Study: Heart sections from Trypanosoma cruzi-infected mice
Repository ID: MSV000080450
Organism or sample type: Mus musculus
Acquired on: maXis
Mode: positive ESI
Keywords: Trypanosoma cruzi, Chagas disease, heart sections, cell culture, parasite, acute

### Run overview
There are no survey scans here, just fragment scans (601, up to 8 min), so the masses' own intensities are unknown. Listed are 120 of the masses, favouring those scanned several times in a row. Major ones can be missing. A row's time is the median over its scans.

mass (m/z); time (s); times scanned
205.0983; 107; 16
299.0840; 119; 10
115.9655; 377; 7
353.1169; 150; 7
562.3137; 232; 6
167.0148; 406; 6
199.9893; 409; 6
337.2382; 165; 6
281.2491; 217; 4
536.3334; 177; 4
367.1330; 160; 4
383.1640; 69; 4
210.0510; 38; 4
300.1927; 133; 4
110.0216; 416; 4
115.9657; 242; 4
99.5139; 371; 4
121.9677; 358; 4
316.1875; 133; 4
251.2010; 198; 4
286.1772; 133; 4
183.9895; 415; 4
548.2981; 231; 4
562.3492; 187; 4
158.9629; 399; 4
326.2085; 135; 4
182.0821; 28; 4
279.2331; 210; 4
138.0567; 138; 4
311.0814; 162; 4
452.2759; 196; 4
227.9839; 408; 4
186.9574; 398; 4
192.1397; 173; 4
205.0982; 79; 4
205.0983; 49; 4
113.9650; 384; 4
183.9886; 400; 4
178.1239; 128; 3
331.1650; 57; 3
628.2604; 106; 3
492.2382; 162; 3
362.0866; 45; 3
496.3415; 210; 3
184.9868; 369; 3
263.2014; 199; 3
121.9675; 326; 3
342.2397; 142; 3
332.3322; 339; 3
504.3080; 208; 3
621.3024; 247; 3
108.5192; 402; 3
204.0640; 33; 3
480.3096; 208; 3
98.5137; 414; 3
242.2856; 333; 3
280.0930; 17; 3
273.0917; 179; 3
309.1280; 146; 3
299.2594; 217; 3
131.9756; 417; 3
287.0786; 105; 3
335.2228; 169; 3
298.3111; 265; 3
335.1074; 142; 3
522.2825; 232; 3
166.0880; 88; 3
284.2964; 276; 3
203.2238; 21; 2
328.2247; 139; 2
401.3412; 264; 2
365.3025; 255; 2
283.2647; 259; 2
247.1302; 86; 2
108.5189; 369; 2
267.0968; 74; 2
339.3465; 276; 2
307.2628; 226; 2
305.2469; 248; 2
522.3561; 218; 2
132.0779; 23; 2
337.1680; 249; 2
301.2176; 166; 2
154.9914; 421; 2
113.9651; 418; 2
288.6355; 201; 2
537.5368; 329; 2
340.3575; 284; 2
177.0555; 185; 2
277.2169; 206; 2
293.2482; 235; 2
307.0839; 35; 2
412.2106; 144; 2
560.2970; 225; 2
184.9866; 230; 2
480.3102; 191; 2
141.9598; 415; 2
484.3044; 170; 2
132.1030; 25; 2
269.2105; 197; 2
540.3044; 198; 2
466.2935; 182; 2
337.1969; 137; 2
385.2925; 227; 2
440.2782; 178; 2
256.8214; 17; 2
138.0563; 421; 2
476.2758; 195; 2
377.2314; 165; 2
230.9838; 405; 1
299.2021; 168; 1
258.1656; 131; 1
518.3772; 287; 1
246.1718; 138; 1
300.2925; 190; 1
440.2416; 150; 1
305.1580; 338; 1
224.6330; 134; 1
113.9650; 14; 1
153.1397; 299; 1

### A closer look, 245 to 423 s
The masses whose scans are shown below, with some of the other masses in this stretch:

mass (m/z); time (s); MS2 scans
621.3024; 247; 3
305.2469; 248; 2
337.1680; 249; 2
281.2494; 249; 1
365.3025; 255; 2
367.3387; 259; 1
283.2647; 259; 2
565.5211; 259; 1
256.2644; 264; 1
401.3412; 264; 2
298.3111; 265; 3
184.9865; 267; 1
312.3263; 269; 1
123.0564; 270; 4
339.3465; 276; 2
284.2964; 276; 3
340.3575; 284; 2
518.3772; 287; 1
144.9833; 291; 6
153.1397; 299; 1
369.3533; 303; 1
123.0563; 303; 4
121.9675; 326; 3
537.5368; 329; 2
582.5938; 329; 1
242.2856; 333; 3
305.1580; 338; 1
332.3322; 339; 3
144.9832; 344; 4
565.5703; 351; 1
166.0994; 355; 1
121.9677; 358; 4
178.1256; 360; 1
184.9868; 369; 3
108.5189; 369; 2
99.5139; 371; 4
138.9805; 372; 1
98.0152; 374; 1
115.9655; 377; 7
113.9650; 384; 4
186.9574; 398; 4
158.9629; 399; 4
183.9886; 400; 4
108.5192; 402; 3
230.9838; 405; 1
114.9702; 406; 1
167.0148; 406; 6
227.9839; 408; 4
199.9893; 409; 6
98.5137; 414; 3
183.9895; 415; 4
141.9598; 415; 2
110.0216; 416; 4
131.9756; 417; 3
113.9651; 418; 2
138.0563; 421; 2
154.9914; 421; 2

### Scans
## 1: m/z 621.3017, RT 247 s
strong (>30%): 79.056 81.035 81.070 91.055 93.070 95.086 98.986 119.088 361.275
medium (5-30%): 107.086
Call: Probably LPI 20:4, C29H49O12P, as [M+H]+. Confidence 0.74.
Assigned peaks: 79.056 = C6H7+ | 81.035 = C5H5O+ | 81.070 = C6H9+ | 91.055 = C7H7+ | 93.070 = C7H9+ | 95.086 = C7H11+ | 98.986 = H4O4P+ | 107.086 = C8H11+ | 119.088 = C9H11+ | 361.275 = C23H37O3+

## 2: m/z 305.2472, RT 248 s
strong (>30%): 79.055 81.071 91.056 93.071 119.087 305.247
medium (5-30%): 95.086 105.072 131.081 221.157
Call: Composition C20H33O2+; not identified further. Confidence 1.00.
Assigned peaks: 79.055 = C6H7+ | 81.071 = C6H9+ | 91.056 = C7H7+ | 93.071 = C7H9+ | 95.086 = C7H11+ | 105.072 = C8H9+ | 119.087 = C9H11+ | 221.157 = C14H21O2+ loss of C6H12 | 305.247 = precursor

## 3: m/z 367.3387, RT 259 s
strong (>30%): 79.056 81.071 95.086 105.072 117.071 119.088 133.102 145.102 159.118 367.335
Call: Tentative composition C27H43+. Confidence 0.66.
Assigned peaks: 79.056 = C6H7+ | 81.071 = C6H9+ | 95.086 = C7H11+ | 105.072 = C8H9+ | 117.071 = C9H9+ | 119.088 = C9H11+ | 133.102 = C10H13+ | 145.102 = C11H13+ | 159.118 = C12H15+ | 367.335 = precursor
Possible structures for C27H46O2 [M+H-2H2O]+ (probability): cholest-5-ene-3beta,24-diol, CC(C)C(O)CCC(C)C1CCC2C3CC=C4CC(O)CCC4(C)C3CCC12C, p=0.07 | 4beta-hydroxy-cholesterol (LMST01010014), CC(C)CCCC(C)C1CCC2C3CC=C4C(O)C(O)CCC4(C)C3CCC12C, p=0.04 | something else, p=0.89

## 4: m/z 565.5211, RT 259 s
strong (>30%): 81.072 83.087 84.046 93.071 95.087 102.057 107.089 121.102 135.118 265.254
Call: Tentative composition C36H69O4+. Confidence 0.65.
Assigned peaks: 81.072 = C6H9+ | 83.087 = C6H11+ | 93.071 = C7H9+ | 95.087 = C7H11+ | 121.102 = C9H13+ | 135.118 = C10H15+ | 265.254 = C18H33O+

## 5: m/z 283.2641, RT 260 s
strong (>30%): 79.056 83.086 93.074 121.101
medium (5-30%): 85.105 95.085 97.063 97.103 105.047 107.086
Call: Tentative composition C18H35O2+.

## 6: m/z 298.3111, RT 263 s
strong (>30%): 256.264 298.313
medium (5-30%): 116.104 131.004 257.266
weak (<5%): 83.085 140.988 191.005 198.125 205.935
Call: C19H40NO+; most likely C19H39NO as [M+H]+. No structure assigned.

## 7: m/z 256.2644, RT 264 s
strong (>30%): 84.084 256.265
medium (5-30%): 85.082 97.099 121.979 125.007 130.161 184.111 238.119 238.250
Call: Composition C16H34NO+; not identified further. This scan alone may not settle the call.

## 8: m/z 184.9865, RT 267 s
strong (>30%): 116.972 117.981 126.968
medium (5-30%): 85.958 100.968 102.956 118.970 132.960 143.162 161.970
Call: Reads as inorganic or metal-containing ion. Confidence 0.80.

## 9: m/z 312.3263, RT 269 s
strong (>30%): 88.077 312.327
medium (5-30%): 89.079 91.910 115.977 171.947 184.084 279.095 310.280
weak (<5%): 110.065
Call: Tentative composition C20H42NO+.

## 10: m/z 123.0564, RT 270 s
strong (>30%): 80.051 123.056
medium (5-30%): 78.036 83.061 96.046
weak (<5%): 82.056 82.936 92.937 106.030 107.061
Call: [M+H]+ of C6H6N2O, probably Nicotinamide, NC(=O)c1cccnc1. Confidence 0.88. Class: Pyridines and derivatives.
Assigned peaks: 78.036 = C5H4N+ loss of CH3NO | 80.051 = C5H6N+ loss of HNCO | 96.046 = C5H6NO+ loss of HCN | 106.030 = C6H4NO+ loss of NH3 | 123.056 = precursor
Possible structures for C6H6N2O [M+H]+ (probability): Nicotinamide, NC(=O)c1cccnc1, p=0.88 | something else, p=0.12

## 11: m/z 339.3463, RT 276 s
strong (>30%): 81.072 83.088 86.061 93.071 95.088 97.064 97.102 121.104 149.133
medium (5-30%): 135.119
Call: A weak lead: FA 22:1 amide, C22H43NO, [M+H]+. What was isolated is the M+1 isotope of that ion. Confidence 0.80.

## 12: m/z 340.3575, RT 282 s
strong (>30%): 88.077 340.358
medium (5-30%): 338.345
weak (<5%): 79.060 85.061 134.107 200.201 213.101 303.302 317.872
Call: C22H46NO+; most likely C22H45NO as [M+H]+. No structure assigned. This scan alone may not settle the call. Confidence 0.91.
Assigned peaks: 88.077 = C4H10NO+ | 200.201 = C12H26NO+ | 340.358 = precursor
Possible structures for C22H45NO [M+H]+ (probability): 4-octadecylmorpholine, CCCCCCCCCCCCCCCCCCN1CCOCC1, p=0.13 | something else, p=0.87

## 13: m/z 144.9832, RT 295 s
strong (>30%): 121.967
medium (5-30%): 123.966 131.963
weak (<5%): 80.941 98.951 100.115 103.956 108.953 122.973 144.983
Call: Tentative composition C5H2N2NaS+. This scan alone may not settle the call. Much of the strong signal is not assigned to this ion.

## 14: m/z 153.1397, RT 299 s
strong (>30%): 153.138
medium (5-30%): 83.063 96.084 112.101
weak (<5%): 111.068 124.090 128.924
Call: Tentative composition C9H17N2+.

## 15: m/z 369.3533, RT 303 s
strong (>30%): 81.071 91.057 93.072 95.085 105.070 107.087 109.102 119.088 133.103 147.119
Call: Composition C27H45+; not identified further. Confidence 0.99. Class: Steroids and steroid derivatives.
Assigned peaks: 81.071 = C6H9+ | 93.072 = C7H9+ | 95.085 = C7H11+ | 105.070 = C8H9+ | 107.087 = C8H11+ | 109.102 = C8H13+ | 119.088 = C9H11+ | 133.103 = C10H13+ | 147.119 = C11H15+

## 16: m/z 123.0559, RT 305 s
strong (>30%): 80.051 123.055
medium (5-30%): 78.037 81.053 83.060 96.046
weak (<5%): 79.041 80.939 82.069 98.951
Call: [M+H]+ of C6H6N2O, probably Nicotinamide, NC(=O)c1cccnc1. Confidence 0.84. Class: Pyridines and derivatives. This scan alone may not settle the call.
Assigned peaks: 80.051 = C5H6N+ loss of HNCO | 96.046 = C5H6NO+ loss of HCN | 123.055 = precursor
Possible structures for C6H6N2O [M+H]+ (probability): Nicotinamide, NC(=O)c1cccnc1, p=0.84 | something else, p=0.16

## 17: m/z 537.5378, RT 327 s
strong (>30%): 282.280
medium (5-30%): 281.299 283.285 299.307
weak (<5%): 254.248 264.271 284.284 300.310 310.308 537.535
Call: Tentatively N-[2-(hexadecanoylamino)ethyl]hexadecanamide, CCCCCCCCCCCCCCCC(=O)NCCNC(=O)CCCCCCCCCCCCCCC or a related isomer (C34H68N2O2, [M+H]+). Confidence 0.68. Class: Fatty Acyls.
Assigned peaks: 281.299 = C18H37N2+ | 282.280 = C18H36NO+ | 299.307 = C18H39N2O+ | 537.535 = precursor

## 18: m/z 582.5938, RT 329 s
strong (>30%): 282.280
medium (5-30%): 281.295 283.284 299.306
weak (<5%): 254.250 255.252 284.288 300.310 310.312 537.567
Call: Tentative composition C36H76N3O2+. Confidence 0.51.
Assigned peaks: 281.295 = C18H37N2+ | 282.280 = C18H36NO+ | 299.306 = C18H39N2O+
Possible structures for C36H72N2O2 [M+NH4]+ (probability): N-[2-(hexadecanoylamino)ethyl]octadecanamide, CCCCCCCCCCCCCCCCCC(=O)NCCNC(=O)CCCCCCCCCCCCCCC, p=0.43 | something else, p=0.57

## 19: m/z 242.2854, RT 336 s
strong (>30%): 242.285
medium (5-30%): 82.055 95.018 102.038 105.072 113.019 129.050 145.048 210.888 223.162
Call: Tentative composition C16H36N+. This scan alone may not settle the call. Much of the strong signal is not assigned to this ion.

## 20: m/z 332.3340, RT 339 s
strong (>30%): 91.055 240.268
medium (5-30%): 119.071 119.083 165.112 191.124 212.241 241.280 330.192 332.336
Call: Likely Benzyl-dimethyl-tetradecylammonium, CCCCCCCCCCCCCC[N+](C)(C)Cc1ccccc1 or a close isomer (C23H42N, [M]+). Confidence 0.87. Class: Benzene and substituted derivatives. This scan alone may not settle the call.
Assigned peaks: 91.055 = C7H7+ | 240.268 = C16H34N+ loss of C7H8 | 332.336 = precursor

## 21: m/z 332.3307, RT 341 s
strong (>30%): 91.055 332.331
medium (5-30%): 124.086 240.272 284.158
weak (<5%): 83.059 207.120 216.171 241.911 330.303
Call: Likely Benzyl-dimethyl-tetradecylammonium, CCCCCCCCCCCCCC[N+](C)(C)Cc1ccccc1 or a close isomer (C23H42N, [M]+). Confidence 0.83. Class: Benzene and substituted derivatives.
Assigned peaks: 91.055 = C7H7+ | 240.272 = C16H34N+ loss of C7H8 | 332.331 = precursor
Possible structures (probability): Benzyl-dimethyl-tetradecylammonium, CCCCCCCCCCCCCC[N+](C)(C)Cc1ccccc1 as [M]+, p=0.33 | Piptamine(antibiotic), CCCCCCCCCCCCCCCN(C)Cc1ccccc1 as [M+H]+, p=0.05 | N-benzylhexadecan-1-amine, CCCCCCCCCCCCCCCCNCc1ccccc1 as [M+H]+, p=0.03 | something else, p=0.59

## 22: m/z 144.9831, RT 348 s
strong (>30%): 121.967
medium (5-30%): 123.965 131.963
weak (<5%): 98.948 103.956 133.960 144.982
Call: Tentative composition C5H2N2NaS+. This scan alone may not settle the call. Much of the strong signal is not assigned to this ion.

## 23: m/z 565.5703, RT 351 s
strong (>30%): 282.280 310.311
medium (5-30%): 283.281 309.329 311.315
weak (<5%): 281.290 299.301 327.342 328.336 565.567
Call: Likely N-[2-(hexadecanoylamino)ethyl]octadecanamide, CCCCCCCCCCCCCCCCCC(=O)NCCNC(=O)CCCCCCCCCCCCCCC or a close isomer (C36H72N2O2, [M+H]+). Confidence 0.72.
Assigned peaks: 282.280 = C18H36NO+ | 309.329 = C20H41N2+ | 310.311 = C20H40NO+ | 565.567 = precursor

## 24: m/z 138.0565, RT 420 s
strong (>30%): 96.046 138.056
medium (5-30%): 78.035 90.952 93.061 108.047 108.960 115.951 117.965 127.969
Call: Tentative composition C7H8NO2+. This scan alone may not settle the call.

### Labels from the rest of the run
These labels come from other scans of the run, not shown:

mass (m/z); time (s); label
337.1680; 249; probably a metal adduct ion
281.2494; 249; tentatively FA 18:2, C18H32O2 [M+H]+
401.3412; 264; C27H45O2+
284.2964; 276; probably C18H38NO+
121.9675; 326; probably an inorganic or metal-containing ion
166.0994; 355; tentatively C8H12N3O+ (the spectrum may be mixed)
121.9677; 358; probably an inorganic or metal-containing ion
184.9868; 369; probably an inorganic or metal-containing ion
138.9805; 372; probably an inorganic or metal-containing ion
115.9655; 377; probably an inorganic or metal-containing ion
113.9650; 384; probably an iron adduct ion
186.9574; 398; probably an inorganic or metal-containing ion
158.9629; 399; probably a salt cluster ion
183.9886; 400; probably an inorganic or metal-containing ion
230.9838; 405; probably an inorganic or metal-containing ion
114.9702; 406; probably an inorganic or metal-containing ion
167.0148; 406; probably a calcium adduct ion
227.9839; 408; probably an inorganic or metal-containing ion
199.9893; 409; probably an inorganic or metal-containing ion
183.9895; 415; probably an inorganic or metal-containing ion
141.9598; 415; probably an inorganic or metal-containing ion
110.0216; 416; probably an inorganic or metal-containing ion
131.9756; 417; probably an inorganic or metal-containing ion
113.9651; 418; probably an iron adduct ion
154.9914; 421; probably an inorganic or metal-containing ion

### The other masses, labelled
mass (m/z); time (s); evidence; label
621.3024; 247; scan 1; likely LPI 20:4, C29H49O12P [M+H]+
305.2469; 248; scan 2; C20H33O2+
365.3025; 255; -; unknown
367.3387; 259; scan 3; tentatively C27H43+
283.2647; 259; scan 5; tentatively C18H35O2+
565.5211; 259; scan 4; tentatively C36H69O4+
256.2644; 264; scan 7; probably C16H34NO+
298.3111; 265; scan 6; probably C19H39NO [M+H]+
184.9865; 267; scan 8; probably an inorganic or metal-containing ion
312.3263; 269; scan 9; tentatively C20H42NO+
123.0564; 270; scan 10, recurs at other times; likely Nicotinamide, C6H6N2O [M+H]+ (perhaps background, or a peak's tail)
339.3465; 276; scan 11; perhaps an isotope peak of C22H44NO+
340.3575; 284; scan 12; probably C22H45NO [M+H]+
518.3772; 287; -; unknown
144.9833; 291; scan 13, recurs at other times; tentatively C5H2N2NaS+ (the spectrum may be mixed) (perhaps background, or a peak's tail)
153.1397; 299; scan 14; tentatively C9H17N2+
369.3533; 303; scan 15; C27H45+
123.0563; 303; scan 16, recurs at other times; likely Nicotinamide, C6H6N2O [M+H]+ (perhaps background, or a peak's tail)
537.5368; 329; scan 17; tentatively N-[2-(hexadecanoylamino)ethyl]hexadecanamide or an isomer, C34H68N2O2 [M+H]+, usually a lab contaminant
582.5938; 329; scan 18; tentatively C36H76N3O2+
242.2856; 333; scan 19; tentatively C16H36N+ (the spectrum may be mixed)
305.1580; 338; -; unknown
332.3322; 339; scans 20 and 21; likely Benzyl-dimethyl-tetradecylammonium or an isomer, C23H42N [M]+, usually a lab contaminant
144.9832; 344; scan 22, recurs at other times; tentatively C5H2N2NaS+ (the spectrum may be mixed) (perhaps background, or a peak's tail)
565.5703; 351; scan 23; likely N-[2-(hexadecanoylamino)ethyl]octadecanamide or an isomer, C36H72N2O2 [M+H]+, usually a lab contaminant
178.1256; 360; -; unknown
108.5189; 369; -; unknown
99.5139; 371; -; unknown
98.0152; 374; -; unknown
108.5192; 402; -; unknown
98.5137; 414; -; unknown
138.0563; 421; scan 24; tentatively C7H8NO2+